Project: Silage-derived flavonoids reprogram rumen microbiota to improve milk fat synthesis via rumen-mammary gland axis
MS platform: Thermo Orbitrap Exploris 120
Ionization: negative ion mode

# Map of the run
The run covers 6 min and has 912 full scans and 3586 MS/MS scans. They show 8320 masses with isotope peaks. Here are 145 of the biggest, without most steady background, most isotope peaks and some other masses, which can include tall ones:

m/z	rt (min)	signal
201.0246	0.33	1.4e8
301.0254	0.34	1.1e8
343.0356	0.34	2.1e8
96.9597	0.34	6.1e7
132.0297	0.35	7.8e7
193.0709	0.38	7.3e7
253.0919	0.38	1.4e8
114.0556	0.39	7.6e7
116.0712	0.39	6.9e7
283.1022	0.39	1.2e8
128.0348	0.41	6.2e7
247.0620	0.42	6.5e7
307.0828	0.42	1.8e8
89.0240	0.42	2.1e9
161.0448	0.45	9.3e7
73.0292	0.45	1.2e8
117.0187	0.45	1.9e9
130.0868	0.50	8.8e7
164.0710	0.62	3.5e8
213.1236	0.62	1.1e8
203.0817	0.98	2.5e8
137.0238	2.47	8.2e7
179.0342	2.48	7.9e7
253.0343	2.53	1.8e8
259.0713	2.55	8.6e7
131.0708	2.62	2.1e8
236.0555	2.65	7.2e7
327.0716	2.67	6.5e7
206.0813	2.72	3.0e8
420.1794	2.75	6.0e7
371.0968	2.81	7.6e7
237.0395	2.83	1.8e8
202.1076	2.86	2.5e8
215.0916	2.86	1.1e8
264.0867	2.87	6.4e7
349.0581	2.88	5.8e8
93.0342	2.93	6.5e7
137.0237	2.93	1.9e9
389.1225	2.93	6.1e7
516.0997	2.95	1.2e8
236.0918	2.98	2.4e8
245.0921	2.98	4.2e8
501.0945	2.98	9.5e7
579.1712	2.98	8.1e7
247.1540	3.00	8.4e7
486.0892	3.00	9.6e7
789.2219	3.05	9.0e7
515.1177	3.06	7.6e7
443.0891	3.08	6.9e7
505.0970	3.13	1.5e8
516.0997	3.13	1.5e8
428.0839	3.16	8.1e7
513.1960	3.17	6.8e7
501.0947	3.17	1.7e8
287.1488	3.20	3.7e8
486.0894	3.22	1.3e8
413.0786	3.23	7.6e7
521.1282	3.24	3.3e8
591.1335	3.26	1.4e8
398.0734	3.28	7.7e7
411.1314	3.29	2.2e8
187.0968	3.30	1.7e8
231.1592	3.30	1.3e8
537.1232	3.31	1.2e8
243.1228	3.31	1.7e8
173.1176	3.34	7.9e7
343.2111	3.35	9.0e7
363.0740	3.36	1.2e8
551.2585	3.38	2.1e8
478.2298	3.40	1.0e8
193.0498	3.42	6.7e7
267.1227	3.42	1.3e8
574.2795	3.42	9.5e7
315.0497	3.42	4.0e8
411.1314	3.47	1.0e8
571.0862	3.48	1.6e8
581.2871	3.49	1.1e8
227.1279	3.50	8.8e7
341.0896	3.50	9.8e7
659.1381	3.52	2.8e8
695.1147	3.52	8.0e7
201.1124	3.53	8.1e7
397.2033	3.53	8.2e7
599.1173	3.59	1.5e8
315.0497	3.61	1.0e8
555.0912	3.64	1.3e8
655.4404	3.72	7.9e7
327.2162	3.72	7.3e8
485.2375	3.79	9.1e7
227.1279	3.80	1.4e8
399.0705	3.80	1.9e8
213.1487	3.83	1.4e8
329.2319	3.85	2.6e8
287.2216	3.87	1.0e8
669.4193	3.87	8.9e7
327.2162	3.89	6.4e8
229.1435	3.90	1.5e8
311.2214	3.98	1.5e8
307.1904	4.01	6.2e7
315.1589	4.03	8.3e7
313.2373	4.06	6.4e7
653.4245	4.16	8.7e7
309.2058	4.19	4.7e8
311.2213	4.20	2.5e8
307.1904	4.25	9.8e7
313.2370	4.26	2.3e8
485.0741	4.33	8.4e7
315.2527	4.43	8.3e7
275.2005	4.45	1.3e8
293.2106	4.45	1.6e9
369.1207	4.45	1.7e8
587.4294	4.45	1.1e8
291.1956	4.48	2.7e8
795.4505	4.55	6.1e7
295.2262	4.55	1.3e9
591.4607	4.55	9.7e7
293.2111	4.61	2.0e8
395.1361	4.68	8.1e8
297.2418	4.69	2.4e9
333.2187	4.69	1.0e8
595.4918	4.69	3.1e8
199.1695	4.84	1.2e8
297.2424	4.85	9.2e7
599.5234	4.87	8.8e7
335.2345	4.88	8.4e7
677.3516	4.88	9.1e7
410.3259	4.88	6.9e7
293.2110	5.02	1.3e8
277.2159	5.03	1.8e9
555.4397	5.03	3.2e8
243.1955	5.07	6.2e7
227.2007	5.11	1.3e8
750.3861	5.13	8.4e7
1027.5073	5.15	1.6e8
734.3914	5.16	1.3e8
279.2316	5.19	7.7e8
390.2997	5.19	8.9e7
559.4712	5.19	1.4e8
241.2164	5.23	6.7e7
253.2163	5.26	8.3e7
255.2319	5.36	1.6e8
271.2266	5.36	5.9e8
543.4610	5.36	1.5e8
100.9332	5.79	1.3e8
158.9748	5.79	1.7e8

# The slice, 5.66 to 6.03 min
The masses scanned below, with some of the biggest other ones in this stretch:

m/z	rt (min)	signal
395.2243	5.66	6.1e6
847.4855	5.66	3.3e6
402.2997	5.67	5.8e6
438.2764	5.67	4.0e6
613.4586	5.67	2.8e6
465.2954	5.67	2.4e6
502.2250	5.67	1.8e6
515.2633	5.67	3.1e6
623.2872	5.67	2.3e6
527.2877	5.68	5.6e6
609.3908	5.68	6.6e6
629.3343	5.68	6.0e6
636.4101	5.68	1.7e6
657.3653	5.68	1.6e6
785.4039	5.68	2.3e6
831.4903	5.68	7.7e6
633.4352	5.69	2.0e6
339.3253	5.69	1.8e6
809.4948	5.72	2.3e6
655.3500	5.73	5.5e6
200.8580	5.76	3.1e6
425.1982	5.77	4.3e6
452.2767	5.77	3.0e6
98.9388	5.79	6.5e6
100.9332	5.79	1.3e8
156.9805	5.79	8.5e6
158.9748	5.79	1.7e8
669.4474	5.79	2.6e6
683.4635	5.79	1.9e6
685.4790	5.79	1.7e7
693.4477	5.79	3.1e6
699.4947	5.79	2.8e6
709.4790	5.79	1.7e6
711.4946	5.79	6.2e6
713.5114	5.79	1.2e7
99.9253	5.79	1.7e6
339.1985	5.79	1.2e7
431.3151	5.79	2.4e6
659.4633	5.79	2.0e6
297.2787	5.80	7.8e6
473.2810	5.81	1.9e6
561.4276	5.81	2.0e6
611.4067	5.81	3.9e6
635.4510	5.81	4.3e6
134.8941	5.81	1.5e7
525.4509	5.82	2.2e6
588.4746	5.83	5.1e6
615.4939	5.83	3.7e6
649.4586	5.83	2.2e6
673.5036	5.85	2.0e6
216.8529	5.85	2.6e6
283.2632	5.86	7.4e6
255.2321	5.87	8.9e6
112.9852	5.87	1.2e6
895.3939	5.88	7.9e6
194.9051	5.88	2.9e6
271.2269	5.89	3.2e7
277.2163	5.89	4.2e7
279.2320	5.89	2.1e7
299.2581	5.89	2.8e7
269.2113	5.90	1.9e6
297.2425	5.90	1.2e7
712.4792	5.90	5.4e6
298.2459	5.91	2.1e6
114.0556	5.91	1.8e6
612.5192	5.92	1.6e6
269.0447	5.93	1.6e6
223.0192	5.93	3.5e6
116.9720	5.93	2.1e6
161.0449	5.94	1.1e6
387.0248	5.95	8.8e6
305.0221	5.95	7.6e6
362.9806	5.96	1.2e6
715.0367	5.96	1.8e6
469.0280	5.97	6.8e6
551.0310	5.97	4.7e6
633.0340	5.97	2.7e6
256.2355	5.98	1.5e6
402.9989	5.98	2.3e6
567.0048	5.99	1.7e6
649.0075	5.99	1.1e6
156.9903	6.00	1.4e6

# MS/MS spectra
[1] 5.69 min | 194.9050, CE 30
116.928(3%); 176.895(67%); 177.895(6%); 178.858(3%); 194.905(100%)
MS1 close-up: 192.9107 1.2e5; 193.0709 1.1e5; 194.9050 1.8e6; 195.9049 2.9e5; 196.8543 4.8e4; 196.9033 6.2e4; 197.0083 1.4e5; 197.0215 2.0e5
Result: Likely inorganic or metal-containing ion. (p = 0.80)

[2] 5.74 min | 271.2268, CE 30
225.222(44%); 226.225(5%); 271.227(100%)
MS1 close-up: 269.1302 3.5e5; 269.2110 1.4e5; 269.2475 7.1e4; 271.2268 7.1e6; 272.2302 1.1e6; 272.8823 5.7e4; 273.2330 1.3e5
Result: Composition C16H31O3-; not identified further. (p = 1.00). Class: Fatty Acyls.
Peak assignments: m/z 225.222 C15H29O- loss of CH2O2; m/z 271.227 C16H31O3- (precursor)

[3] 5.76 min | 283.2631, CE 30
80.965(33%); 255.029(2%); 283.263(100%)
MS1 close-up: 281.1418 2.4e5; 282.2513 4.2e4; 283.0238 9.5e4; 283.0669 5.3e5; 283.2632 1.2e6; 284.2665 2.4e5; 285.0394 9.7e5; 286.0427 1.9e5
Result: Composition C18H35O2-; not identified further. Possibly formed in the source.

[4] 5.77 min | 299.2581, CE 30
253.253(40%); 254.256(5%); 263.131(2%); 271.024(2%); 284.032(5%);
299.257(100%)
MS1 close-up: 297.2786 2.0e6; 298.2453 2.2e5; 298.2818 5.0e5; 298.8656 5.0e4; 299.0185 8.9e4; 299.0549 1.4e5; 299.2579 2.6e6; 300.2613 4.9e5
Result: Composition C18H35O3-; not identified further. (p = 1.00). Class: Fatty Acyls.
Peak assignments: m/z 253.253 C17H33O- loss of CH2O2; m/z 299.257 C18H35O3- (precursor)

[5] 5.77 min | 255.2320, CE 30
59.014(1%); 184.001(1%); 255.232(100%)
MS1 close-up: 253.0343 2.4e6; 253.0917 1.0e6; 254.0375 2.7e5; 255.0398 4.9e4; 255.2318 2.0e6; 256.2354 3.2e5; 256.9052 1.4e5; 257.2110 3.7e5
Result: Composition C16H31O2-; not identified further. This scan alone may not settle the call.

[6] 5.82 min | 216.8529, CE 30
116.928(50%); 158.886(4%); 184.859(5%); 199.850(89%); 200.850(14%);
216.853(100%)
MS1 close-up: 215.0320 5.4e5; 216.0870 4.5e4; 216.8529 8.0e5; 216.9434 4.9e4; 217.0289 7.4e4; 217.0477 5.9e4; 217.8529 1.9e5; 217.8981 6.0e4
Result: Likely inorganic or metal-containing ion. (p = 0.80)

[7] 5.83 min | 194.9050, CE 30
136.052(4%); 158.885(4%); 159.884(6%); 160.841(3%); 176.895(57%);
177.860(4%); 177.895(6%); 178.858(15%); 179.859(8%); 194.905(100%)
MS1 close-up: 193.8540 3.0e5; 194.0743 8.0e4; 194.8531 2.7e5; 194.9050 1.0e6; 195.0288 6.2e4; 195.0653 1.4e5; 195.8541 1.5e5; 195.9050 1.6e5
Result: Likely inorganic or metal-containing ion. (p = 0.80)

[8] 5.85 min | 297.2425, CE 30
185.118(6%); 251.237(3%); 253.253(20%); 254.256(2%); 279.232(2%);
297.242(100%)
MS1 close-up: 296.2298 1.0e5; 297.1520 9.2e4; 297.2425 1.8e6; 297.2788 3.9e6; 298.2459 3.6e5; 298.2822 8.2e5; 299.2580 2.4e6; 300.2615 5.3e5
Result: Composition C18H33O3-; not identified further. (p = 1.00). Class: Fatty Acyls.
Peak assignments: m/z 185.118 C10H17O3- loss of C8H16; m/z 251.237 C17H31O- loss of CH2O2; m/z 253.253 C17H33O- loss of CO2; m/z 279.232 C18H31O2- loss of H2O; m/z 297.242 C18H33O3- (precursor)

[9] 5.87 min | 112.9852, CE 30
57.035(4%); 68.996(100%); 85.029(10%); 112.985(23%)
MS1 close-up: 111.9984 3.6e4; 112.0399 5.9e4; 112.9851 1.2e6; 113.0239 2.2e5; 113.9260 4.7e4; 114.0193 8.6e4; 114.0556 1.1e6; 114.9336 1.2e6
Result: [M-H]- of C2HF3O2; best candidate, uncertain: Trifluoroacetic acid, O=C(O)C(F)(F)F. The call may need more than this one scan. (p = 0.57).
Peak assignments: m/z 68.996 CF3- loss of CO2; m/z 112.985 C2F3O2- (precursor)
Ranked candidates for C2HF3O2 [M-H]-: Trifluoroacetic acid, O=C(O)C(F)(F)F (0.57); something else (0.43)

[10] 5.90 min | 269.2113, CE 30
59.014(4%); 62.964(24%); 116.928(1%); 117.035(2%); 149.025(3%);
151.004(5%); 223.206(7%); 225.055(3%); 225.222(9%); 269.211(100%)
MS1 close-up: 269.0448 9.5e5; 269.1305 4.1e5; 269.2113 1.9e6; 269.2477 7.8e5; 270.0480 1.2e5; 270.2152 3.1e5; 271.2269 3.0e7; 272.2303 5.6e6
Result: Tentative composition C16H29O3-. The spectrum may be mixed.

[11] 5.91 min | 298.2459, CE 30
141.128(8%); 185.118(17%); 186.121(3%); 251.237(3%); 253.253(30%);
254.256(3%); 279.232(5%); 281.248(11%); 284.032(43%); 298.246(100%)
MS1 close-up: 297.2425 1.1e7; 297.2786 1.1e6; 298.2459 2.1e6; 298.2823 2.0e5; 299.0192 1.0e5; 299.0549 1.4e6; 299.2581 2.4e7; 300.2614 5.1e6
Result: Composition C18H33O3-; not identified further. (p = 0.98) Class: Fatty Acyls. The selected precursor is its M+1 isotope peak.

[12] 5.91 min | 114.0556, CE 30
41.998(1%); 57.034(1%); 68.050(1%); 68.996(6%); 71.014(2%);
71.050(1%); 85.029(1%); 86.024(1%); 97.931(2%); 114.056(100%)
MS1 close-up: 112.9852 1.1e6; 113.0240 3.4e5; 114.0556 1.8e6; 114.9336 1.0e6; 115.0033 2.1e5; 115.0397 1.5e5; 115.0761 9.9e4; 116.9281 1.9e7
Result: Composition C5H8NO2-; not identified further.

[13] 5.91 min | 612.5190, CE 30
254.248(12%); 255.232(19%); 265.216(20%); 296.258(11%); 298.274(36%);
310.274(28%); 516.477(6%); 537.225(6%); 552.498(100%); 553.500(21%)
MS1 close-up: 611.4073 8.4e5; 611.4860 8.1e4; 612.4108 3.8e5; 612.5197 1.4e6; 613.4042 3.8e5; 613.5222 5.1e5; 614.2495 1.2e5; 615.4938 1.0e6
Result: Tentatively the lipid Cer 34:1;O3 (C34H67NO4, [M+CH3COO]-). (p = 0.53).
Peak assignments: m/z 254.248 C16H32NO-; m/z 255.232 C16H31O2-; m/z 265.216 C17H29O2-; m/z 296.258 C18H34NO2-; m/z 298.274 C18H36NO2-; m/z 310.274 C19H36NO2-; m/z 516.477 C34H62NO2-; m/z 552.498 C34H66NO4- loss of C2H4O2

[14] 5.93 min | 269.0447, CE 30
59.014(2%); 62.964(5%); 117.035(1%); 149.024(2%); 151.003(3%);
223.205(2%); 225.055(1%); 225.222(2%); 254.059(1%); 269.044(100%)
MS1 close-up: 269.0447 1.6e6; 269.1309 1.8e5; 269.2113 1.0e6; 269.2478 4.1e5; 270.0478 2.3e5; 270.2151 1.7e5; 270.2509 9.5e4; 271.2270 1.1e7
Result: Composition C15H9O5-; not identified further. The spectrum may be mixed.

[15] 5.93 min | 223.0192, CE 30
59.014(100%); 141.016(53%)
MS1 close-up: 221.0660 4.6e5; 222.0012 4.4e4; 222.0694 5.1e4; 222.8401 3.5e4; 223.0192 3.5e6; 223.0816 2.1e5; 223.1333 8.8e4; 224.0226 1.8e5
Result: Reads as salt cluster ion (C6H9O6Na2-). (p = 0.97)

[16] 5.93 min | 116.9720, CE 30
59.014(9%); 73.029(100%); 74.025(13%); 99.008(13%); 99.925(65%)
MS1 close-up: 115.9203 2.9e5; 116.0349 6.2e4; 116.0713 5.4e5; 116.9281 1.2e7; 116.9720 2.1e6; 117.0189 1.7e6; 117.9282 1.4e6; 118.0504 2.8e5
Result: No confident formula. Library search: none. The spectrum may be mixed.

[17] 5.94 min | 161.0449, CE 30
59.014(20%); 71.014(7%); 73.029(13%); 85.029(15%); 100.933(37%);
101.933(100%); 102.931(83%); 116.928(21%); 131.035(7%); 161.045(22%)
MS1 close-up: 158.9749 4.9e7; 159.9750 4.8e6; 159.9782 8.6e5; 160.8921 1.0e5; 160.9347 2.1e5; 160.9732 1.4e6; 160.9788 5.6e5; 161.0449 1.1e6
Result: Composition C6H9O5-; not identified further. Possibly formed in the source. Much of the strong signal is not assigned to this ion. The spectrum may be mixed.

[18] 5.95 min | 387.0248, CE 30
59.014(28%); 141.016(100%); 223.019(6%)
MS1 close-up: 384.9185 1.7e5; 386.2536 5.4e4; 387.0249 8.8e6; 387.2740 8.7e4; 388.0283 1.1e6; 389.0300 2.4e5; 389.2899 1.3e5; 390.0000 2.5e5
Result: Reads as salt cluster ion (C10H15O10Na4-). (p = 0.86)

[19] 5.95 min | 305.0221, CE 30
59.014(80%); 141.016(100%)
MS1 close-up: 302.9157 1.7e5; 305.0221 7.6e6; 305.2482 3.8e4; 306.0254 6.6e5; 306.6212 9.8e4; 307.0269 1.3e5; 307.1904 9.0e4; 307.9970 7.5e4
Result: Reads as salt cluster ion (C8H12O8Na3-). (p = 0.97)

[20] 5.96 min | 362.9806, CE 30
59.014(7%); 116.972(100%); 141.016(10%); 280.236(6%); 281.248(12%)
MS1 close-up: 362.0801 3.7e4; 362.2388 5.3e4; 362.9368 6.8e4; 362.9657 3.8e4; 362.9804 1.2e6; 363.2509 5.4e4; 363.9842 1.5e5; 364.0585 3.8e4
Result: Reads as salt cluster ion (C8H12O8ClNa4-). (p = 0.97)

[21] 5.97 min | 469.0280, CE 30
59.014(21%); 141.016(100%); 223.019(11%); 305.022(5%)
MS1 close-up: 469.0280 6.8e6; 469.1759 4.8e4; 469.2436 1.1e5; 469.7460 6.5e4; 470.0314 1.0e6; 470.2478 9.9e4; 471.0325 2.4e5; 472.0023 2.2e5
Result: Reads as salt cluster ion (C12H18O12Na5-). (p = 0.92)

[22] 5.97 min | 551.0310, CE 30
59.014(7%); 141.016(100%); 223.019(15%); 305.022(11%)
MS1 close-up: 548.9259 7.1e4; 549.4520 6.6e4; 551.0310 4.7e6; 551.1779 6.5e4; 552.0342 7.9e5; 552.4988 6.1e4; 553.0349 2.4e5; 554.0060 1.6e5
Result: Reads as salt cluster ion (C14H21O14Na6-). (p = 0.94)

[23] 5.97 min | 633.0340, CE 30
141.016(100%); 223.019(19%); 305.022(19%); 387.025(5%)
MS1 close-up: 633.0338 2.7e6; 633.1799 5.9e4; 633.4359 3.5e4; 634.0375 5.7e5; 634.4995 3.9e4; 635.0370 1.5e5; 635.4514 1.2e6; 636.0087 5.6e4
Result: Reads as salt cluster ion (C16H24O16Na7-). (p = 0.73)

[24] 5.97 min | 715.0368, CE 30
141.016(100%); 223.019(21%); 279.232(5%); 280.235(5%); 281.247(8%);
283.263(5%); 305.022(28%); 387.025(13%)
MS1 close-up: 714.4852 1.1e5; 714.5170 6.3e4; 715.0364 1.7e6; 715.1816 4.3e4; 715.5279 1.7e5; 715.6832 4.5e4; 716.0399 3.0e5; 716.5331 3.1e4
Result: Reads as salt cluster ion (C18H27O18Na8-). (p = 0.56)

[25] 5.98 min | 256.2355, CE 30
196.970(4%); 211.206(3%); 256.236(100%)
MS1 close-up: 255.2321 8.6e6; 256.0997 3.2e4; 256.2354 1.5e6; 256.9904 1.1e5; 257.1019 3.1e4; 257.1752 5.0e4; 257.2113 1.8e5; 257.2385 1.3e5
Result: Composition C16H31O2-; not identified further. The selected precursor is its M+1 isotope peak.

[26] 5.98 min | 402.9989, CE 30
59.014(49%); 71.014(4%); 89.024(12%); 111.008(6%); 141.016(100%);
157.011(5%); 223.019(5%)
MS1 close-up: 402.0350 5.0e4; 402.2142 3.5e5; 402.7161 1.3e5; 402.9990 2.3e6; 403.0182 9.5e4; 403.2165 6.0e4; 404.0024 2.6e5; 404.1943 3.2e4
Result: Reads as salt cluster ion (C8H15O12PNa3-). (p = 0.97)

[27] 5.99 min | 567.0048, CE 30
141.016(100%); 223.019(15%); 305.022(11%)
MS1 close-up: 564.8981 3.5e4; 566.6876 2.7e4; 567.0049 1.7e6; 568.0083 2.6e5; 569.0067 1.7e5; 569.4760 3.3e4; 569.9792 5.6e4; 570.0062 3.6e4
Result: Reads as salt cluster ion (C12H21O16PNa5-). (p = 0.65)

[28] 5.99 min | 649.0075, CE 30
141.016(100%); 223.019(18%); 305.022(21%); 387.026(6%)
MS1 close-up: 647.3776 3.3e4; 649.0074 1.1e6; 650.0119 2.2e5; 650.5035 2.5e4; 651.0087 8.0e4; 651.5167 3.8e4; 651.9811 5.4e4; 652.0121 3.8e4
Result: Reads as salt cluster ion (C14H24O18PNa6-). (p = 0.87)

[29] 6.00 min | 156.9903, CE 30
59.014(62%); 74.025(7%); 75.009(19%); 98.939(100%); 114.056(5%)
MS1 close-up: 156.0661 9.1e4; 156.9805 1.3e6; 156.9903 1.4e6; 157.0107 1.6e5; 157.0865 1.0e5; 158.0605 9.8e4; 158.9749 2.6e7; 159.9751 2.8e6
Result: Neutral losses: H3PO4 to 59.014. Low-mass fragments fit 75.009 C2H3O3-, 59.014 C2H3O2-. No confident formula. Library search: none. The spectrum may be mixed.

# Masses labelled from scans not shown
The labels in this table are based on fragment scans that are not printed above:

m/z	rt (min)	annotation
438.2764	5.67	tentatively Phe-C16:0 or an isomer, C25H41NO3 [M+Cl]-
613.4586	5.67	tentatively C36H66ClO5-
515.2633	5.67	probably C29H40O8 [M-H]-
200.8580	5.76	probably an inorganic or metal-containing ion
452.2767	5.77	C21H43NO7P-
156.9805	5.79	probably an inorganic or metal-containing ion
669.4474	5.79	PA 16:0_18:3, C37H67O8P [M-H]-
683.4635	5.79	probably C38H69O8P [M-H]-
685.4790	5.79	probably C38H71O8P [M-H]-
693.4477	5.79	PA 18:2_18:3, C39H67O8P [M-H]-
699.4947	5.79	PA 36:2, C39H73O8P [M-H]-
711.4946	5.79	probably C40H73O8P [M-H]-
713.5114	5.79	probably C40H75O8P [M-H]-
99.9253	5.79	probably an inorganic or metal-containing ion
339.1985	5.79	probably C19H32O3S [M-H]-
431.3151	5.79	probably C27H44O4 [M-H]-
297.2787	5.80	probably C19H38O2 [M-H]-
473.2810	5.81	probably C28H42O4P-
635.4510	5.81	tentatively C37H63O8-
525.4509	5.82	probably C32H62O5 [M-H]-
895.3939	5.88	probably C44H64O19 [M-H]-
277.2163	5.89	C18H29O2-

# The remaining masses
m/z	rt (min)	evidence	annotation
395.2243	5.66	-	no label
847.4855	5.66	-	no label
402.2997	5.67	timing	probably [M-H]- of the molecule that gives 438.2764 (tentatively Phe-C16:0 or an isomer)
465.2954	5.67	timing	probably [M+NO3]- of the molecule that gives 438.2764 (tentatively Phe-C16:0 or an isomer)
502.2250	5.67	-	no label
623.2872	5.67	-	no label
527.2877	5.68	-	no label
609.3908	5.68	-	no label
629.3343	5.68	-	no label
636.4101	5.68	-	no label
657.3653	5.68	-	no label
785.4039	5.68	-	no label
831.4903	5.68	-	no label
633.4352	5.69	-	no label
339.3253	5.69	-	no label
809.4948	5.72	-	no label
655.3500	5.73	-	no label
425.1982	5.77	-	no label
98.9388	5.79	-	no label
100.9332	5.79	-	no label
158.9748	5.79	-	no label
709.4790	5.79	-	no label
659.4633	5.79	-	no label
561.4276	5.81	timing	probably [M+Cl]- of the molecule that gives 525.4509 (C32H62O5)
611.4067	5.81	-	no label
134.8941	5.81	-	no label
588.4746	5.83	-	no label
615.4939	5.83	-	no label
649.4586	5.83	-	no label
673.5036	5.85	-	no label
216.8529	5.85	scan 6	probably an inorganic or metal-containing ion
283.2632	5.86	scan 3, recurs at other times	probably C18H35O2- (perhaps background, or a peak's tail)
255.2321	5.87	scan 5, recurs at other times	probably C16H31O2- (perhaps background, or a peak's tail)
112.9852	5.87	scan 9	tentatively Trifluoroacetic acid, C2HF3O2 [M-H]-, usually a lab contaminant
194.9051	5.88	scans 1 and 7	probably an inorganic or metal-containing ion
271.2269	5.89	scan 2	C16H31O3-
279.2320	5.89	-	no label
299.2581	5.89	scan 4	C18H35O3-
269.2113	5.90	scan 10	tentatively C16H29O3- (the spectrum may be mixed)
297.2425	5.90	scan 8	C18H33O3-
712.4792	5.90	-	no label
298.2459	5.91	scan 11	perhaps an isotope peak of C18H33O3-
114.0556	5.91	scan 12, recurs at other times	probably C5H8NO2- (perhaps background, or a peak's tail)
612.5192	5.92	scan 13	tentatively Cer 34:1;O3, C34H67NO4 [M+CH3COO]-
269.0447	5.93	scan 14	probably C15H9O5- (the spectrum may be mixed)
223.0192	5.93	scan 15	probably a salt cluster ion
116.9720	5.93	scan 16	no label
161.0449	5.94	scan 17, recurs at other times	probably C6H9O5- (the spectrum may be mixed) (perhaps background, or a peak's tail)
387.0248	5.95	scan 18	probably a salt cluster ion
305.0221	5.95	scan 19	probably a salt cluster ion
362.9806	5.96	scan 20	probably a salt cluster ion
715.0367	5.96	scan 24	probably a salt cluster ion
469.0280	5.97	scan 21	probably a salt cluster ion
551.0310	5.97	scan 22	probably a salt cluster ion
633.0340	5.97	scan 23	probably a salt cluster ion
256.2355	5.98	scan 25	perhaps an isotope peak of C16H31O2-
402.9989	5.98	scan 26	probably a salt cluster ion
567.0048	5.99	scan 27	probably a salt cluster ion
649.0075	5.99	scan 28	probably a salt cluster ion
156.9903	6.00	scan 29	no label

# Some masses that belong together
- At 5.67 min, 3 masses probably come from one molecule, tentatively Phe-C16:0 or an isomer (C25H41NO3): 438.2764 [M+Cl]-, 402.2997 [M-H]- and 465.2954 [M+NO3]-.
- At 5.82 min, 2 masses probably come from one molecule, C32H62O5: 525.4509 [M-H]- and 561.4276 [M+Cl]-.